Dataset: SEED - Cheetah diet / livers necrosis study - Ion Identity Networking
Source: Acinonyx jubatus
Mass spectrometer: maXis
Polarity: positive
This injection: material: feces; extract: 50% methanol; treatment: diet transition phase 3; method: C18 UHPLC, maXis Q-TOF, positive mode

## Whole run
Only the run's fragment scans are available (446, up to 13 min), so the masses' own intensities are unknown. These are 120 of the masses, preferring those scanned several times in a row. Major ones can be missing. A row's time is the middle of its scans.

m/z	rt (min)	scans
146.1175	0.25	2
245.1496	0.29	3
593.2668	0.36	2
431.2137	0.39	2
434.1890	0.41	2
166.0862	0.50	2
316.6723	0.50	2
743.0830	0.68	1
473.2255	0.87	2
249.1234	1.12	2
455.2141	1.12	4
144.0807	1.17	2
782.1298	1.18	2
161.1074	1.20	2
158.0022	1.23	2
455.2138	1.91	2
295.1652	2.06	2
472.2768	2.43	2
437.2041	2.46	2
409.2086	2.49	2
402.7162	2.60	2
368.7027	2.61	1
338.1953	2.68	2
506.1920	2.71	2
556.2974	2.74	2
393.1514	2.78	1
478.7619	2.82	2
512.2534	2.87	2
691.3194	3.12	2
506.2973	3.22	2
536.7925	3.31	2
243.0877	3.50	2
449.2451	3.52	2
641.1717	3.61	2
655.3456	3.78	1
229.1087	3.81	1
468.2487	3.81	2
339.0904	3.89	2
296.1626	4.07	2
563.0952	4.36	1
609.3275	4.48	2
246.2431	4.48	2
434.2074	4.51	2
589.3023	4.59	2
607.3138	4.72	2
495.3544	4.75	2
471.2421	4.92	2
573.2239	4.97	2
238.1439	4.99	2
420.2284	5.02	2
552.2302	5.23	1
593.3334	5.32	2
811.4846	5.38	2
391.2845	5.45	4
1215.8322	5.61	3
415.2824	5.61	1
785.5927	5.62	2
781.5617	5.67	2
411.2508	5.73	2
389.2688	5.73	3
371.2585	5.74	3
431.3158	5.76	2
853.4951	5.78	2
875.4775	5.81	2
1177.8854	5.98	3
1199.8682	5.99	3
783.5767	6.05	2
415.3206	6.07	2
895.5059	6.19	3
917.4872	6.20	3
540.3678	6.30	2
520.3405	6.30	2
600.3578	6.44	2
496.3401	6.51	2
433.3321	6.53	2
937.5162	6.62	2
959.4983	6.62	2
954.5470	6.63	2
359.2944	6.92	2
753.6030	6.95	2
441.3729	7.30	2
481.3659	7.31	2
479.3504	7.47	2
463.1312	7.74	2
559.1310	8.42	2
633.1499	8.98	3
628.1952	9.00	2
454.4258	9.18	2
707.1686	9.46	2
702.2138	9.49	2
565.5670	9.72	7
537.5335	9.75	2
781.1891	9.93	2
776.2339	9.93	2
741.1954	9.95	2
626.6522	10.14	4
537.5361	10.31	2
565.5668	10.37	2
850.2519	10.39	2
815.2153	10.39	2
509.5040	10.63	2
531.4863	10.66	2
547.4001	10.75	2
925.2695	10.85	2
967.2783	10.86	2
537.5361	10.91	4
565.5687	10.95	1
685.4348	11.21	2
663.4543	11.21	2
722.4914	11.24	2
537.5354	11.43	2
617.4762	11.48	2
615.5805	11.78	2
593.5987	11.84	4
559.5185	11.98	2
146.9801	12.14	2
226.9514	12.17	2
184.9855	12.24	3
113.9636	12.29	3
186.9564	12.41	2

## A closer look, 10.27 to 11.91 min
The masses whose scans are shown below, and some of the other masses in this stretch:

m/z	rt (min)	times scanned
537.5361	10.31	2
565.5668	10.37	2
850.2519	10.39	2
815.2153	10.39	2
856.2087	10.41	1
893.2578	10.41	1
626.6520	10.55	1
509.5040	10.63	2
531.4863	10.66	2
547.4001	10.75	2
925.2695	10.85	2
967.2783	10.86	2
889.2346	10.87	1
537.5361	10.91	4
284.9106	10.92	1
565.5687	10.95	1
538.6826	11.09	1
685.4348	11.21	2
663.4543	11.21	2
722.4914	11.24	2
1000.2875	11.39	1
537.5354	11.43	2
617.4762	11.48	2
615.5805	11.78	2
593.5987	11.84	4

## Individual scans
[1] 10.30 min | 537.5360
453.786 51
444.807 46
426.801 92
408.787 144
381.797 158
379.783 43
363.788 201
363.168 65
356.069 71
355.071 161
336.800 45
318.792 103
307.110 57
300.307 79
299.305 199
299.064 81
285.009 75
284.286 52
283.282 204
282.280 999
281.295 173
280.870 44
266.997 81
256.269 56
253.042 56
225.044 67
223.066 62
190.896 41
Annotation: [M+H]+ of C34H68N2O2; probably N-[2-(hexadecanoylamino)ethyl]hexadecanamide, CCCCCCCCCCCCCCCC(=O)NCCNC(=O)CCCCCCCCCCCCCCC or a near isomer. Class: Fatty Acyls.
Peak formulas, by exact mass: m/z 281.295 C18H37N2+; m/z 282.280 C18H36NO+; m/z 299.305 C18H39N2O+

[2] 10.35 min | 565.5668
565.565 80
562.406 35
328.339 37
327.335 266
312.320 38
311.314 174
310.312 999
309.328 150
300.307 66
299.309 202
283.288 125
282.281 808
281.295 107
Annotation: Tentative composition C36H73N2O2+. This spectrum alone may not be enough to confirm it.

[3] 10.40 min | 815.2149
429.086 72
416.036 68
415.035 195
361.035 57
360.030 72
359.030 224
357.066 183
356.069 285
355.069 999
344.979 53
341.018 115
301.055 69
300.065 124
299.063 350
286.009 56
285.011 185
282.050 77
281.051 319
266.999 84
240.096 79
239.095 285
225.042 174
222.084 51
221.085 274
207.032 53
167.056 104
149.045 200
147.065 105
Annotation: Small ions: 167.056 C6H7N4O2+, 147.065 C6H11O4+.

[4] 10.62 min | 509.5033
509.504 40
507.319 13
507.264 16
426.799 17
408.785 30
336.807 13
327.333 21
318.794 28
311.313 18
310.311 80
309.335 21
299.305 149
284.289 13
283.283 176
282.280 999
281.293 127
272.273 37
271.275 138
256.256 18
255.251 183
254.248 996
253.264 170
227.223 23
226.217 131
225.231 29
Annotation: Tentatively N-[2-(tetradecanoylamino)ethyl]hexadecanamide, CCCCCCCCCCCCCCCC(=O)NCCNC(=O)CCCCCCCCCCCCC or a related isomer (C32H64N2O2, [M+H]+).
Peak formulas, by exact mass: m/z 226.217 C14H28NO+; m/z 253.264 C16H33N2+; m/z 254.248 C16H32NO+; m/z 271.275 C16H35N2O+; m/z 282.280 C18H36NO+; m/z 310.311 C20H40NO+; m/z 509.504 C32H65N2O2+ (precursor)

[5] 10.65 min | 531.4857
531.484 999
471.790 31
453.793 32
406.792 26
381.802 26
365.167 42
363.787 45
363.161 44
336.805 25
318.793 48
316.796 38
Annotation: Comes out with scan 4, and the two masses fit one molecule, C32H64N2O2, as [M+H]+ there and [M+Na]+ here. That would make the ion C32H64N2NaO2+.

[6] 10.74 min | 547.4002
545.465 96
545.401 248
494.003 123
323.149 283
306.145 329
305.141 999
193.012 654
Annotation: Ion formula C33H55O6+; adduct and structure open. A better scan would help confirm this.

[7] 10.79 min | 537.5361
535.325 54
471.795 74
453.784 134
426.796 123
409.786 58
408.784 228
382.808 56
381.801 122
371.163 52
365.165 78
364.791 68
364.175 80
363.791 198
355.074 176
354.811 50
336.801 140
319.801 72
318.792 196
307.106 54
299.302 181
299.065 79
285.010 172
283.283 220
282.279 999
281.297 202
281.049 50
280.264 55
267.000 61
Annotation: Tentatively N-[2-(hexadecanoylamino)ethyl]hexadecanamide, CCCCCCCCCCCCCCCC(=O)NCCNC(=O)CCCCCCCCCCCCCCC or a related isomer (C34H68N2O2, [M+H]+). Some main peaks are unassigned, so the spectrum may be mixed.

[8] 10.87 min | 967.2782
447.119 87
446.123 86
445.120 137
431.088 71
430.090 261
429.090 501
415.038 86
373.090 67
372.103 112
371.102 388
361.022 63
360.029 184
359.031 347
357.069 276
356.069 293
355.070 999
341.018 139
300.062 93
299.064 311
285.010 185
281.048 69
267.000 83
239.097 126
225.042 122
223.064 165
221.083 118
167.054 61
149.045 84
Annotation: Likely siloxane background ion.

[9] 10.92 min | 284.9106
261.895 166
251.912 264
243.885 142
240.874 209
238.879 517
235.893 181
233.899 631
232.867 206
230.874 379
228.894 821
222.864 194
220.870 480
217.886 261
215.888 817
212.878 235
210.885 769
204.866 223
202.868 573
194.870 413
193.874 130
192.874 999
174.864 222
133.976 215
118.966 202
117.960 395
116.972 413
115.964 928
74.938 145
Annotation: Likely inorganic or metal-containing ion.

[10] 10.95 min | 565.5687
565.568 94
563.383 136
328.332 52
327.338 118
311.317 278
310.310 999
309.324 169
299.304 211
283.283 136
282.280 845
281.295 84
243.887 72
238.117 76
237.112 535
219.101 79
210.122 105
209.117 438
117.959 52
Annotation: [M+H]+ of C36H72N2O2; probably N-[2-(hexadecanoylamino)ethyl]octadecanamide, CCCCCCCCCCCCCCCCCC(=O)NCCNC(=O)CCCCCCCCCCCCCCC or a near isomer.

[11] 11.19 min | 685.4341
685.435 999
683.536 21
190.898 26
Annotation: Ion formula C42H63NaO4P+; adduct and structure open. Another ion of the same compound would help confirm this.

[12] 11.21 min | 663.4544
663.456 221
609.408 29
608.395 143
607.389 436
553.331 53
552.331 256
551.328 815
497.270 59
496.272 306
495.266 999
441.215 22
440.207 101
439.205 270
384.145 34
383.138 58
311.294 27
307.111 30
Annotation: [M+H]+, C42H63O4P, CC(C)(C)c1ccc(OP(=O)(Oc2ccc(C(C)(C)C)cc2C(C)(C)C)Oc2ccc(C(C)(C)C)cc2C(C)(C)C)c(C(C)(C)C)c1, Tris(2,4-di-tert-butylphenyl)phosphate [level 2] Isomers are not excluded. Belongs to Organic acids and derivatives / Organic phosphoric acids and derivatives.
Peak formulas, by exact mass: m/z 439.205 C26H32O4P+; m/z 495.266 C30H40O4P+; m/z 551.328 C34H48O4P+; m/z 663.456 C42H64O4P+ (precursor)

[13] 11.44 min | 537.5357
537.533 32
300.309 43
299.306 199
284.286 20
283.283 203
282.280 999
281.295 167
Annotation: Tentatively N-[2-(hexadecanoylamino)ethyl]hexadecanamide, CCCCCCCCCCCCCCCC(=O)NCCNC(=O)CCCCCCCCCCCCCCC or a related isomer (C34H68N2O2, [M+H]+). Class: Fatty Acyls.
Peak formulas, by exact mass: m/z 281.295 C18H37N2+; m/z 282.280 C18H36NO+; m/z 299.306 C18H39N2O+; m/z 537.533 C34H69N2O2+ (precursor)

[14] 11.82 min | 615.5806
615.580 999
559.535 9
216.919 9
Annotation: Likely inorganic or metal-containing ion. A better scan would help confirm this.

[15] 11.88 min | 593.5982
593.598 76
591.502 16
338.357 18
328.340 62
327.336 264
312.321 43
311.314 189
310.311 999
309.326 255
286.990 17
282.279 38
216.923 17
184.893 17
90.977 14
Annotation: [M+H]+ of C38H76N2O2; probably CCCCCCCCCCCCCCCCCC(=O)NCCNC(=O)CCCCCCCCCCCCCCCCC or a near isomer. Class: Fatty Acyls.
Peak formulas, by exact mass: m/z 309.326 C20H41N2+; m/z 310.311 C20H40NO+; m/z 327.336 C20H43N2O+; m/z 593.598 C38H77N2O2+ (precursor)

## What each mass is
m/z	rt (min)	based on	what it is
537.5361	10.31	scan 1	likely N-[2-(hexadecanoylamino)ethyl]hexadecanamide or an isomer, C34H68N2O2 [M+H]+, usually a lab contaminant
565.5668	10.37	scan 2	tentatively C36H73N2O2+
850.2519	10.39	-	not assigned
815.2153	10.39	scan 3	not assigned
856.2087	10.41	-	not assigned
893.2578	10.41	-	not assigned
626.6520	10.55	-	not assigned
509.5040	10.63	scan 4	tentatively N-[2-(tetradecanoylamino)ethyl]hexadecanamide or an isomer, C32H64N2O2 [M+H]+, usually a lab contaminant
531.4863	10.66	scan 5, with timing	probably [M+Na]+ of the molecule that gives 509.5040 (C32H64N2O2), usually a lab contaminant
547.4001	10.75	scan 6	probably C33H55O6+
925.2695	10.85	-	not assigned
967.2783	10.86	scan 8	probably a siloxane background ion
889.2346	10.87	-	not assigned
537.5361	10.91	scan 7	tentatively N-[2-(hexadecanoylamino)ethyl]hexadecanamide or an isomer, C34H68N2O2 [M+H]+ (the spectrum may be mixed), usually a lab contaminant
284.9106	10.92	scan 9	probably an inorganic or metal-containing ion
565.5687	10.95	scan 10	likely N-[2-(hexadecanoylamino)ethyl]octadecanamide or an isomer, C36H72N2O2 [M+H]+, usually a lab contaminant
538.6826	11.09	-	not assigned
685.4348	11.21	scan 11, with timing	probably [M+Na]+ of the molecule that gives 663.4543 (putatively Tris(2,4-di-tert-butylphenyl)phosphate), usually a lab contaminant
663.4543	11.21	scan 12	putatively Tris(2,4-di-tert-butylphenyl)phosphate, C42H63O4P [M+H]+, usually a lab contaminant
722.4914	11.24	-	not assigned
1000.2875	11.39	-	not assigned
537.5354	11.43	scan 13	tentatively N-[2-(hexadecanoylamino)ethyl]hexadecanamide or an isomer, C34H68N2O2 [M+H]+, usually a lab contaminant
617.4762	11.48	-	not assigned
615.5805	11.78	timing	probably [M+Na]+ of the molecule that gives 593.5987 (C38H76N2O2), usually a lab contaminant
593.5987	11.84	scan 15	likely CCCCCCCCCCCCCCCCCC(=O)NCCNC(=O)CCCCCCCCCCCCCCCCC or an isomer, C38H76N2O2 [M+H]+, usually a lab contaminant

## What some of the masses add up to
- At 10.63 min, 2 masses probably come from one molecule, tentatively N-[2-(tetradecanoylamino)ethyl]hexadecanamide or an isomer (C32H64N2O2), usually a lab contaminant: 509.5040 [M+H]+ and 531.4863 [M+Na]+.
- At 11.21 min, 2 masses probably come from one molecule, putatively Tris(2,4-di-tert-butylphenyl)phosphate (C42H63O4P), usually a lab contaminant: 663.4543 [M+H]+ and 685.4348 [M+Na]+.
- At 11.84 min, 2 masses probably come from one molecule, likely CCCCCCCCCCCCCCCCCC(=O)NCCNC(=O)CCCCCCCCCCCCCCCCC or an isomer (C38H76N2O2), usually a lab contaminant: 593.5987 [M+H]+ and 615.5805 [M+Na]+.